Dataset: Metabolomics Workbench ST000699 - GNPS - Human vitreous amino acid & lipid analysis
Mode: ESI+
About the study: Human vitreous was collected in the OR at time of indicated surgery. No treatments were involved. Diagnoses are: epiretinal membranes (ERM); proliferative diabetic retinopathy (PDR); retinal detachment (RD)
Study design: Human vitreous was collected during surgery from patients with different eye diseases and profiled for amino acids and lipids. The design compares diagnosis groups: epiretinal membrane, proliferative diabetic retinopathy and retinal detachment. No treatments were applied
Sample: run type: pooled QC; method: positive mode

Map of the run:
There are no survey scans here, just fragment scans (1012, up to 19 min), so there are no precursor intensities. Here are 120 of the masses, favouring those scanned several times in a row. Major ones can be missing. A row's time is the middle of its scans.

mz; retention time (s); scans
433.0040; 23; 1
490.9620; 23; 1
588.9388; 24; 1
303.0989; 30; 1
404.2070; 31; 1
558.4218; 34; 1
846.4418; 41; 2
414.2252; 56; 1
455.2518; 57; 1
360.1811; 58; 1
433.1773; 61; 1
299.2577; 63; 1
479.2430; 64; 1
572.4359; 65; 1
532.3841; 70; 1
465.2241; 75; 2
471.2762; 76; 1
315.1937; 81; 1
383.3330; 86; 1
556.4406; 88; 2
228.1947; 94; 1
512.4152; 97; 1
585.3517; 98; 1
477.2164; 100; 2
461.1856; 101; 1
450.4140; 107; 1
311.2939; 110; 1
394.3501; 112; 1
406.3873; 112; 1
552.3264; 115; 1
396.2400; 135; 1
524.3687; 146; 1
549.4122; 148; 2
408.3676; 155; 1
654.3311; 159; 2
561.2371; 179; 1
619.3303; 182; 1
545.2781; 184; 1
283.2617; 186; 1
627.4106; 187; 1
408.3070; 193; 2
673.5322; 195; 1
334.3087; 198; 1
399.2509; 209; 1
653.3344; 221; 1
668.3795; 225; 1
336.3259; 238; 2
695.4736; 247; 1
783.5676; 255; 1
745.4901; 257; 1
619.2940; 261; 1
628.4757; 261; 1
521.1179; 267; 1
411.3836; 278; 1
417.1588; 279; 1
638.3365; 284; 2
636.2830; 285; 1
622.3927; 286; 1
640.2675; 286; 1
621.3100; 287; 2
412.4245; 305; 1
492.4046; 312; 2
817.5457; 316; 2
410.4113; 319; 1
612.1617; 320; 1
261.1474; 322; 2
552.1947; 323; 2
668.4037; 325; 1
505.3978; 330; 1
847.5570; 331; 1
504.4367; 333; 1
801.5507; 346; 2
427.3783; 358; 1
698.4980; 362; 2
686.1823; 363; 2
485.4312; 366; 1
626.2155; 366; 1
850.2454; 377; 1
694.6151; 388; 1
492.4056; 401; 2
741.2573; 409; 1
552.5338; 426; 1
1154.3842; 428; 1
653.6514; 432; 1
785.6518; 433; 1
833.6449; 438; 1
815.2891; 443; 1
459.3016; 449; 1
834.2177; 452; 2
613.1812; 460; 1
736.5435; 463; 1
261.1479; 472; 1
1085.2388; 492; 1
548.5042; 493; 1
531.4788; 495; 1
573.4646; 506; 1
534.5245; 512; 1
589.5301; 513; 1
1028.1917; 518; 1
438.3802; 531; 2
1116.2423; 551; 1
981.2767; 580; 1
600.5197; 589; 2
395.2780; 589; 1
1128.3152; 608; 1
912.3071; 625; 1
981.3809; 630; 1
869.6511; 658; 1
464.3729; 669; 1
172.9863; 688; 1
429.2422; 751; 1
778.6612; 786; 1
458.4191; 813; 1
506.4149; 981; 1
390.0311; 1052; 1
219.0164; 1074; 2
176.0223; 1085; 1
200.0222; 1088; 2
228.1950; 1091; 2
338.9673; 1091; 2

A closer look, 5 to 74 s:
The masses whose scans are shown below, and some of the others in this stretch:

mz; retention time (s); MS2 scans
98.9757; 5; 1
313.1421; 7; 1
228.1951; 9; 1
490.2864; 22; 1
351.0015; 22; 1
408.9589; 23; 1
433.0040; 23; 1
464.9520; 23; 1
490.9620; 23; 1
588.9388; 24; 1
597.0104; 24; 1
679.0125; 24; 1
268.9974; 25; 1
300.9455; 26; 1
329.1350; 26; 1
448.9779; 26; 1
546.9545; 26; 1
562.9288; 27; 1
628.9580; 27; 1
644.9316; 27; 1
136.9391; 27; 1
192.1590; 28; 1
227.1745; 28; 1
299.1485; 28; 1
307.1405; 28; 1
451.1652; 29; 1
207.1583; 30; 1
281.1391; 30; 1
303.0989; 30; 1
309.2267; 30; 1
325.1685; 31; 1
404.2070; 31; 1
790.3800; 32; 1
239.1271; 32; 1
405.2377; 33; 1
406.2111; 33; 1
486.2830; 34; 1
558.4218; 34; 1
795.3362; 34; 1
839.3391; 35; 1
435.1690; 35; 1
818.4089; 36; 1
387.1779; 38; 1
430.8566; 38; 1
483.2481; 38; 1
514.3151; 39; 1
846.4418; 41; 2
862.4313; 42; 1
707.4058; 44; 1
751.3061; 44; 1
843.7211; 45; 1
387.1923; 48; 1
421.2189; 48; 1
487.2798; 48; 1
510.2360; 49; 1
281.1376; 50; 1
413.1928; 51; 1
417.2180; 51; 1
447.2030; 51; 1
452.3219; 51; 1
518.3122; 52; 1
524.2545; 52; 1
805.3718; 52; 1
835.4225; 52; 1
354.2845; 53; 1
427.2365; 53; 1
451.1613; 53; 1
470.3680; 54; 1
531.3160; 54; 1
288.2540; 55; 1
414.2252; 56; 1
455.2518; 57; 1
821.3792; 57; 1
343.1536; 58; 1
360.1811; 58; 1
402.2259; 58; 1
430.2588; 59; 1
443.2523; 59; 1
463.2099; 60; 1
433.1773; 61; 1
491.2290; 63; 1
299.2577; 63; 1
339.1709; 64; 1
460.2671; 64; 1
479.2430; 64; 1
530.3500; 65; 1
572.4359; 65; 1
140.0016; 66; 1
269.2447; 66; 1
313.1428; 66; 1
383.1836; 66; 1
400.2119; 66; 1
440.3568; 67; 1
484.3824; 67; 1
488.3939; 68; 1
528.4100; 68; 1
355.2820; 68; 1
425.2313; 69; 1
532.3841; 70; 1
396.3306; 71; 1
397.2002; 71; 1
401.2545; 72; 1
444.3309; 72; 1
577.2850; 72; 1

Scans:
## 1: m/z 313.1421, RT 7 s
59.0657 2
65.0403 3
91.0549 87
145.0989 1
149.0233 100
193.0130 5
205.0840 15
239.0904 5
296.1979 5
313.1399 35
Benzyl butyl phthalate, CCCCOC(=O)c1ccccc1C(=O)OCc1ccccc1 or a close isomer (C19H20O4, [M+H]+). (p = 0.96).
Chance of each structure for C19H20O4 [M+H]+:
Benzyl butyl phthalate, CCCCOC(=O)c1ccccc1C(=O)OCc1ccccc1, p=0.42
not listed, p=0.58
Annotated peaks:
313.1399 C19H21O4+ precursor
149.0233 C8H5O3+
91.0549 C7H7+

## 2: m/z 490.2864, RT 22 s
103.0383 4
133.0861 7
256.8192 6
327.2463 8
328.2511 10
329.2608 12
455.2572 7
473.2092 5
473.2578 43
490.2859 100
Small ions: 103.0383 C4H7O3+.

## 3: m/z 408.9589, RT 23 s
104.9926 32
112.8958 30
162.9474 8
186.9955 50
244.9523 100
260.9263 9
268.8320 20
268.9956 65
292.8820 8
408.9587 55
Likely salt cluster ion: C8H12O8ClNa6+. (p = 0.92)

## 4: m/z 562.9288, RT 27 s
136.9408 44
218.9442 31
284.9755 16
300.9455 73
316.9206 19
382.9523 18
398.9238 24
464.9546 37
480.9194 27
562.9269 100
Likely inorganic or metal-containing ion. (p = 0.80)

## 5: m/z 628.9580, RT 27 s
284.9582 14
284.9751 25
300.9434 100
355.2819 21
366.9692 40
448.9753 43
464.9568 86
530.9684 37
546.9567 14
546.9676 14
Likely inorganic or metal-containing ion. A better scan would help confirm this. (p = 0.78)

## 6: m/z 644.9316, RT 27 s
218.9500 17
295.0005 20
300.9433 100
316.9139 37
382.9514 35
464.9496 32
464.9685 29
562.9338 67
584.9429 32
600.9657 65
Likely inorganic or metal-containing ion. A better scan would help confirm this. (p = 0.78)

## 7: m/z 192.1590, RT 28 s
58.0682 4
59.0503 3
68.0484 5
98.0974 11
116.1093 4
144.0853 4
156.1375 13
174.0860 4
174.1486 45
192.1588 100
Ion formula probably C9H22NO3+. This spectrum alone may not be enough to confirm it. (p = 0.67).
Chance of each structure for C9H21NO3 [M+H]+:
Triisopropanolamine, CC(O)CN(CC(C)O)CC(C)O, p=0.33
not listed, p=0.67
Annotated peaks:
192.1588 C9H22NO3+ precursor
174.1486 C9H20NO2+
156.1375 C9H18NO+
98.0974 C6H12N+

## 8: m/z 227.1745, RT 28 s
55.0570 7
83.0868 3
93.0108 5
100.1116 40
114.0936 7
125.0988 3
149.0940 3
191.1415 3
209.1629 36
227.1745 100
Ion formula probably C12H23N2O2+. This spectrum alone may not be enough to confirm it.

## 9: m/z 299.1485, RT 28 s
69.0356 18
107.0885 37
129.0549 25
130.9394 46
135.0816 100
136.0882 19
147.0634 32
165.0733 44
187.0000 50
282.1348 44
Ion formula C15H23O6+; adduct and structure open. A better scan would help confirm this.

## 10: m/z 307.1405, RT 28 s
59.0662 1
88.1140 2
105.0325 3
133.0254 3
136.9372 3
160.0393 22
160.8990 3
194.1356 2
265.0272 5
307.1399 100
[M+Na]+ of C17H20N2O2; best candidate, uncertain: tropicamide, CCN(Cc1ccncc1)C(=O)C(CO)c1ccccc1. Another ion of the same compound would help confirm this. (p = 0.70).
Annotated peaks:
307.1399 C17H20N2NaO2+ precursor
160.0393 C9H6NO2+
133.0254 C6H6NaO2+
105.0325 C7H5O+

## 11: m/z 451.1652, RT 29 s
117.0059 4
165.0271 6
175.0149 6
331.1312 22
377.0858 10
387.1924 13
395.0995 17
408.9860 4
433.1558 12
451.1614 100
Losses from the precursor: H2O to 433.1558.

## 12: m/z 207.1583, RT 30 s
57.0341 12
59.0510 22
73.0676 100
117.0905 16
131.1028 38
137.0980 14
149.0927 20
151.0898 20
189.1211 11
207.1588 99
Ion formula probably C10H23O4+. A better scan would help confirm this.

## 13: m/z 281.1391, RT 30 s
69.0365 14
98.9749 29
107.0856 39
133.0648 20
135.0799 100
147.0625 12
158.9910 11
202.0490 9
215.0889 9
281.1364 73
Likely formula C15H20O5 ([M+H]+, ion C15H21O5+). A better scan would help confirm this. (p = 0.74).
Annotated peaks:
281.1364 C15H21O5+ precursor
135.0799 C9H11O+
133.0648 C9H9O+
107.0856 C8H11+

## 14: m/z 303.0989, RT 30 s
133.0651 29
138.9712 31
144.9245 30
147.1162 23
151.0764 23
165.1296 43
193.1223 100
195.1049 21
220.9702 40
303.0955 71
Small ions: 151.0764 C9H11O2+, 147.1162 C11H15+.

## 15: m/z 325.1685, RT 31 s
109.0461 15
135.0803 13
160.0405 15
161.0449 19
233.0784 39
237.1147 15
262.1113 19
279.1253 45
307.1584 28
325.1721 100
Ion formula probably C20H22FN2O+. A better scan would help confirm this.

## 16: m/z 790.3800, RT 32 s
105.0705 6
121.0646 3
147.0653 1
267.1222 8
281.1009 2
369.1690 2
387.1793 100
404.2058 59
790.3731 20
Likely formula C22H26O6 ([2M+NH4]+, ion C44H56NO12+). Another ion of the same compound would help confirm this. (p = 0.90).
Annotated peaks:
790.3731 C44H56NO12+ precursor
404.2058 C22H30NO6+
387.1793 C22H27O6+
267.1222 C14H19O5+
105.0705 C8H9+

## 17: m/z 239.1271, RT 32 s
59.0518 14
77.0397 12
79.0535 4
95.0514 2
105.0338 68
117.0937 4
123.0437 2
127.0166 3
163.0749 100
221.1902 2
Likely formula C13H18O4 ([M+H]+, ion C13H19O4+). (p = 0.96).
Annotated peaks:
163.0749 C10H11O2+
105.0338 C7H5O+

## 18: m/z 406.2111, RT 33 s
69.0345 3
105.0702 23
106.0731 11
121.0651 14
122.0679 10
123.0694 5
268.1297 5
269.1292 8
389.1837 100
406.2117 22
Losses from the precursor: NH3 to 389.1837. Small ions: 121.0651 C8H9O+, 105.0702 C8H9+.

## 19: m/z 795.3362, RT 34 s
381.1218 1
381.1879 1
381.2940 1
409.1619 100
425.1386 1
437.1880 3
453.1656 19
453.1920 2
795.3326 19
Comes out with scan 16, and the two masses fit one molecule, C22H26O6, as [2M+NH4]+ there and [2M+Na]+ here. That would make the ion C44H52NaO12+.
Annotated peaks:
795.3326 C44H52NaO12+ precursor
453.1656 C27H26NaO5+

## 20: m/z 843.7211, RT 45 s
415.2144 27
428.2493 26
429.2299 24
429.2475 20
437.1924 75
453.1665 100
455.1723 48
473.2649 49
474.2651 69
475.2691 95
Ion formula probably C57H95O4+.

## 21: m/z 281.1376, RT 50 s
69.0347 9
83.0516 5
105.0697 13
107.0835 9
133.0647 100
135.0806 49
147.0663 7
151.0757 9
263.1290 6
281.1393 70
Ion formula C15H21O5+; adduct and structure open. (p = 0.99).
Annotated peaks:
281.1393 C15H21O5+ precursor
263.1290 C15H19O4+
151.0757 C9H11O2+
147.0663 C6H11O4+
135.0806 C9H11O+
133.0647 C9H9O+
105.0697 C8H9+

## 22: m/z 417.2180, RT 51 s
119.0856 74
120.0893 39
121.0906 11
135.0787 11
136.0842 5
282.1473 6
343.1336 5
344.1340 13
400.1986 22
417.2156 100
Small ions: 119.0856 C9H11+.

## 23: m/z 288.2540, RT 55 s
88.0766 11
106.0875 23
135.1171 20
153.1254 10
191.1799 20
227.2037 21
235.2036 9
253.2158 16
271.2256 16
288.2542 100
Small ions: 88.0766 C4H10NO+.

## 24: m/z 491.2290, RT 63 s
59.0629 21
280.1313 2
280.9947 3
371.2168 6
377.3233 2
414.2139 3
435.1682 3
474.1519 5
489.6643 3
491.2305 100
Losses from the precursor: C4H8 to 435.1682.

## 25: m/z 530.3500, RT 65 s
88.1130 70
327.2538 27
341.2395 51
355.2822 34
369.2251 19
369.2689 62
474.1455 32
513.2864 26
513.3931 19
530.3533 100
Small ions: 88.1130 C5H14N+.

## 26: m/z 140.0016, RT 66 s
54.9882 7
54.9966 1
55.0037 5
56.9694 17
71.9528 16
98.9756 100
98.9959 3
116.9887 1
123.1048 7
Likely inorganic or metal-containing ion. (p = 0.80)

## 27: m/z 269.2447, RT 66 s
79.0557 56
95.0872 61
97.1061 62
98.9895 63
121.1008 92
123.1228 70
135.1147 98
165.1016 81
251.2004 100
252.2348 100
No annotation.

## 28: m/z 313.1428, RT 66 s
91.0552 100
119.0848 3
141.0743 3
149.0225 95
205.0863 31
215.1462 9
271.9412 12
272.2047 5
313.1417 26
Likely Benzyl butyl phthalate, CCCCOC(=O)c1ccccc1C(=O)OCc1ccccc1 or a close isomer (C19H20O4, [M+H]+). (p = 0.80).
Chance of each structure for C19H20O4 [M+H]+:
Benzyl butyl phthalate, CCCCOC(=O)c1ccccc1C(=O)OCc1ccccc1, p=0.44
not listed, p=0.56
Annotated peaks:
313.1417 C19H21O4+ precursor
205.0863 C12H13O3+
149.0225 C8H5O3+
91.0552 C7H7+

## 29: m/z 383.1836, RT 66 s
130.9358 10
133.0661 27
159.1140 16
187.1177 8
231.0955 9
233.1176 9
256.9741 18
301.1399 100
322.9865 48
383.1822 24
Ion formula probably C23H27O5+. Another ion of the same compound would help confirm this.

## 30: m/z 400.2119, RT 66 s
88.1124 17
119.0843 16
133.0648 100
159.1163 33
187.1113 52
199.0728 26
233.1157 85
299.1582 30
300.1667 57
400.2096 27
Likely formula C23H26O5 ([M+NH4]+, ion C23H30NO5+). (p = 0.89).
Annotated peaks:
400.2096 C23H30NO5+ precursor
233.1157 C14H17O3+
187.1113 C13H15O+
159.1163 C12H15+
133.0648 C9H9O+

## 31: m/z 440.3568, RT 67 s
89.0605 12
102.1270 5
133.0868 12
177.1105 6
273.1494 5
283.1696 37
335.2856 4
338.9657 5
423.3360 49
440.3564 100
Ion formula C22H50NO7+; adduct and structure open. A better scan would help confirm this.

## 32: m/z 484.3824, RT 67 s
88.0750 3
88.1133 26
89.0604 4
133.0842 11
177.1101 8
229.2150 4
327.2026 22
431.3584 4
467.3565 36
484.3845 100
Tentatively CCCCCCCCCCOCCOCCOCCOCCOCCOCCOCCO or a related isomer (C24H50O8, [M+NH4]+). (p = 0.53).
Annotated peaks:
484.3845 C24H54NO8+ precursor
467.3565 C24H51O8+
327.2026 C14H31O8+
229.2150 C14H29O2+
89.0604 C4H9O2+

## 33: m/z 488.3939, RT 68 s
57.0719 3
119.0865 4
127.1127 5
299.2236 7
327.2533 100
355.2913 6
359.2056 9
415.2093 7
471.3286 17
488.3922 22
Ion formula probably C27H54NO6+.
Annotated peaks:
488.3922 C27H54NO6+ precursor
327.2533 C19H35O4+
299.2236 C17H31O4+
127.1127 C8H15O+
119.0865 C9H11+

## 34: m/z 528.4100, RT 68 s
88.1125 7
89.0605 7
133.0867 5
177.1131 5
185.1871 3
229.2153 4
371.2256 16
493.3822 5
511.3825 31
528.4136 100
Ion formula C26H58NO9+; adduct and structure open. (p = 0.98).
Annotated peaks:
528.4136 C26H58NO9+ precursor
511.3825 C26H55O9+
371.2256 C16H35O9+
229.2153 C14H29O2+
177.1131 C8H17O4+
133.0867 C6H13O3+
89.0605 C4H9O2+

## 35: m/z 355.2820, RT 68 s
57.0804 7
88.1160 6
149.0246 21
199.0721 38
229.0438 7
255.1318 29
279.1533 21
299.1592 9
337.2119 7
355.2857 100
Ion formula probably C21H39O4+. May be an in-source fragment.

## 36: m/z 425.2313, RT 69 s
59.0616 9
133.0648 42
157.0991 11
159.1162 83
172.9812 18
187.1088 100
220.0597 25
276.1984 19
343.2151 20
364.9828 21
Ion formula probably C26H33O5+. A better scan would help confirm this. Some main peaks are unassigned, so the spectrum may be mixed.

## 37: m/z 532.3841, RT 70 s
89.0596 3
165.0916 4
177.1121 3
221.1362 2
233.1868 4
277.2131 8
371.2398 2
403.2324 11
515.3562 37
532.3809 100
[M+NH4]+ of C28H50O8, probably CC(C)(C)CC(C)(C)c1ccc(OCCOCCOCCOCCOCCOCCOCCO)cc1. (p = 0.71).
Chance of each structure for C28H50O8 [M+NH4]+:
CC(C)(C)CC(C)(C)c1ccc(OCCOCCOCCOCCOCCOCCOCCO)cc1, p=0.71
CCCCCC(C)(C)c1ccc(OCCOCCOCCOCCOCCOCCOCCO)cc1, p=0.03
not listed, p=0.26
Annotated peaks:
532.3809 C28H54NO8+ precursor
515.3562 C28H51O8+
403.2324 C20H35O8+ from *c1ccc(OCCOCCOCCOCCOCCOCCOCCO)cc1
165.0916 C10H13O2+

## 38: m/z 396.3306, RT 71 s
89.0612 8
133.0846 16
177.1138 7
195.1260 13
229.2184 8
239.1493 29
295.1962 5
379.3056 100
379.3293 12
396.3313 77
Tentatively 2-[2-[2-[2-(2-decoxyethoxy)ethoxy]ethoxy]ethoxy]ethanol, CCCCCCCCCCOCCOCCOCCOCCOCCO or a related isomer (C20H42O6, [M+NH4]+). (p = 0.50).
Chance of each structure for C20H42O6 [M+NH4]+:
2-[2-[2-[2-(2-decoxyethoxy)ethoxy]ethoxy]ethoxy]ethanol, CCCCCCCCCCOCCOCCOCCOCCOCCO, p=0.35
CC(C)CCCCCCCOCCOCCOCCOCCOCCO, p=0.11
CCCCCCC(C)CCOCCOCCOCCOCCOCCO, p=0.05
CCCCC(C)CCCCOCCOCCOCCOCCOCCO, p=0.05
CCCCCCCC(C)COCCOCCOCCOCCOCCO, p=0.05
not listed, p=0.39
Annotated peaks:
396.3313 C20H46NO6+ precursor
379.3056 C20H43O6+
239.1493 C10H23O6+

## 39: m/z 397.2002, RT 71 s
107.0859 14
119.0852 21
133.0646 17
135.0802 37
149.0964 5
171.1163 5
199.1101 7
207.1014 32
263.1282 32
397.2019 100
Ion formula probably C24H29O5+. (p = 0.58).
Chance of each structure for C24H30O6 [M+H-H2O]+:
Dimethyldibenzylidene sorbitol, Cc1ccc(C2OC3COC(c4ccc(C)c(C)c4)OC3C(C(O)CO)O2)cc1C, p=0.10
Cc1cc(C)cc(C2OC3COC(c4cc(C)cc(C)c4)OC3C(C(O)CO)O2)c1, p=0.03
not listed, p=0.87
Annotated peaks:
397.2019 C24H29O5+ precursor
263.1282 C15H19O4+
207.1014 C12H15O3+
171.1163 C13H15+
149.0964 C10H13O+
135.0802 C9H11O+
133.0646 C9H9O+
119.0852 C9H11+
107.0859 C8H11+

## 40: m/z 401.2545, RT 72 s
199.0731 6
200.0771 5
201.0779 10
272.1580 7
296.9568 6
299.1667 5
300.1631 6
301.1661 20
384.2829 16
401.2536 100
No annotation.

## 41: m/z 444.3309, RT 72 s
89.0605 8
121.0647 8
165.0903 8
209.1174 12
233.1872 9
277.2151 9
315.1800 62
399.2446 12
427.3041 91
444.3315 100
[M+NH4]+ of C24H42O6, probably CC(C)(C)CC(C)(C)c1ccc(OCCOCCOCCOCCOCCO)cc1. (p = 0.72).
Chance of each structure for C24H42O6 [M+NH4]+:
CC(C)(C)CC(C)(C)c1ccc(OCCOCCOCCOCCOCCO)cc1, p=0.72
CCCCCC(C)(C)c1ccc(OCCOCCOCCOCCOCCO)cc1, p=0.05
not listed, p=0.23
Annotated peaks:
444.3315 C24H46NO6+ precursor
427.3041 C24H43O6+
315.1800 C16H27O6+ from *c1ccc(OCCOCCOCCOCCOCCO)cc1
209.1174 C12H17O3+
165.0903 C10H13O2+
121.0647 C8H9O+

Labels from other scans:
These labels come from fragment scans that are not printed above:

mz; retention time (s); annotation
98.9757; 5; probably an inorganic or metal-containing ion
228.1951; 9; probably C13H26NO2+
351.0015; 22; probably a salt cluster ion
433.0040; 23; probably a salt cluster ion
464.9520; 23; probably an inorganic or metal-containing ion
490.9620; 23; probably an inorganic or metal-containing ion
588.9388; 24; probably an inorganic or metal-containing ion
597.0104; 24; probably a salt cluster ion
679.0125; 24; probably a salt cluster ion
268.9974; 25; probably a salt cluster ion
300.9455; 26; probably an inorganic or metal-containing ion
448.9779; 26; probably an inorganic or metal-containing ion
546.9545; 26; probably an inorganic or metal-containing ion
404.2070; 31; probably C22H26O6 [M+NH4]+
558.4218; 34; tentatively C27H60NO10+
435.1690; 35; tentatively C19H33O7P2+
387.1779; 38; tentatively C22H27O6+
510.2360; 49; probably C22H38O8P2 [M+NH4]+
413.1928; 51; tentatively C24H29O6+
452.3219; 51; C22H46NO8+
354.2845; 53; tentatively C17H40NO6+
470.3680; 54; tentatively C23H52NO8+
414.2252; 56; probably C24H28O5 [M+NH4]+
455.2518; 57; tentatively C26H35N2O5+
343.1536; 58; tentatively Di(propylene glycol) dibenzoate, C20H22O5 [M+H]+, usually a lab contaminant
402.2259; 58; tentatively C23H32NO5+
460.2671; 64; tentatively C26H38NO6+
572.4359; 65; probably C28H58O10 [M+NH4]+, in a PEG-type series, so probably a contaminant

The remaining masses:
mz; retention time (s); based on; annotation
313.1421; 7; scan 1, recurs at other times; Benzyl butyl phthalate or an isomer, C19H20O4 [M+H]+, usually a lab contaminant (perhaps background, or a peak's tail)
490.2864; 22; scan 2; no label
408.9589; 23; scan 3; probably a salt cluster ion
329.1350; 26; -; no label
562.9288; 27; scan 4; probably an inorganic or metal-containing ion
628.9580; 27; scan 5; probably an inorganic or metal-containing ion
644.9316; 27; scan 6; probably an inorganic or metal-containing ion
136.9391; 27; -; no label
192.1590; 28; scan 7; tentatively C9H22NO3+
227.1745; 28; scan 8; tentatively C12H23N2O2+
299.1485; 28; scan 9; probably C15H23O6+
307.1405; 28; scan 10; tentatively tropicamide, C17H20N2O2 [M+Na]+
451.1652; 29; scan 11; no label
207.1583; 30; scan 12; tentatively C10H23O4+
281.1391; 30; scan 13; probably C15H20O5 [M+H]+
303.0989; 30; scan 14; no label
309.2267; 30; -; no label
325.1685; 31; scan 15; tentatively C20H22FN2O+
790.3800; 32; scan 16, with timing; probably [2M+NH4]+ of the molecule that gives 404.2070 (C22H26O6)
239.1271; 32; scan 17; probably C13H18O4 [M+H]+
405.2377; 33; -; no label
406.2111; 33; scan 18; no label
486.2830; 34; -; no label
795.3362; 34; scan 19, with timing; probably [2M+Na]+ of the molecule that gives 404.2070 (C22H26O6)
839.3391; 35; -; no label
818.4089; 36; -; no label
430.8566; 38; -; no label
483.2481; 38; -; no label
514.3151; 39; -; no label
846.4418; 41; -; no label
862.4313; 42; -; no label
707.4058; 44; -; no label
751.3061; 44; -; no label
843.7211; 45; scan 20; tentatively C57H95O4+
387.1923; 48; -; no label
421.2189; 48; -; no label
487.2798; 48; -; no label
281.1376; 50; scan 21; C15H21O5+
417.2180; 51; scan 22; no label
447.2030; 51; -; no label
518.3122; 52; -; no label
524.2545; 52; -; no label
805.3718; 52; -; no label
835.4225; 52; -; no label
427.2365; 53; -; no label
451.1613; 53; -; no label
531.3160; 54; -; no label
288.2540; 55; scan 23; no label
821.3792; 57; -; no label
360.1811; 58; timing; probably [M+NH4]+ of the molecule that gives 343.1536 (tentatively Di(propylene glycol) dibenzoate), usually a lab contaminant
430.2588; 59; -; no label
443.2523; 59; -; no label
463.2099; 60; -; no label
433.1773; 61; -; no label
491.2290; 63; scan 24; no label
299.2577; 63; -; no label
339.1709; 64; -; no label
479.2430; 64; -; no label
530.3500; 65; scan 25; no label
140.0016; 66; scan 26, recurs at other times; probably an inorganic or metal-containing ion (perhaps background, or a peak's tail)
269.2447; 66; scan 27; no label
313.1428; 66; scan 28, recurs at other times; likely Benzyl butyl phthalate or an isomer, C19H20O4 [M+H]+, usually a lab contaminant (perhaps background, or a peak's tail)
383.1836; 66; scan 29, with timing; probably [M+H]+ of the molecule that gives 400.2119 (C23H26O5)
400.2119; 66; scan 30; probably C23H26O5 [M+NH4]+
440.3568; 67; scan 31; probably C22H50NO7+, in a PEG-type series, so probably a contaminant
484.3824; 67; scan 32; tentatively CCCCCCCCCCOCCOCCOCCOCCOCCOCCOCCO or an isomer, C24H50O8 [M+NH4]+, usually a lab contaminant
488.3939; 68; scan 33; tentatively C27H54NO6+
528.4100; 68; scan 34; C26H58NO9+, in a PEG-type series, so probably a contaminant
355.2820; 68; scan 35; tentatively C21H39O4+
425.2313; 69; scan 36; tentatively C26H33O5+ (the spectrum may be mixed)
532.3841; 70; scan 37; likely CC(C)(C)CC(C)(C)c1ccc(OCCOCCOCCOCCOCCOCCOCCO)cc1, C28H50O8 [M+NH4]+, usually a lab contaminant
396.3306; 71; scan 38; tentatively 2-[2-[2-[2-(2-decoxyethoxy)ethoxy]ethoxy]ethoxy]ethanol or an isomer, C20H42O6 [M+NH4]+, usually a lab contaminant
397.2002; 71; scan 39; tentatively C24H29O5+
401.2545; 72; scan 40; no label
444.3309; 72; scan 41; likely CC(C)(C)CC(C)(C)c1ccc(OCCOCCOCCOCCOCCO)cc1, C24H42O6 [M+NH4]+, usually a lab contaminant
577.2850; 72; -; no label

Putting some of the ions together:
- At 31 s, 3 masses probably come from one molecule, C22H26O6: 404.2070 [M+NH4]+, 795.3362 [2M+Na]+ and 790.3800 [2M+NH4]+.
- At 58 s, 2 masses probably come from one molecule, tentatively Di(propylene glycol) dibenzoate (C20H22O5), usually a lab contaminant: 343.1536 [M+H]+ and 360.1811 [M+NH4]+.
- At 66 s, 2 masses probably come from one molecule, C23H26O5: 400.2119 [M+NH4]+ and 383.1836 [M+H]+.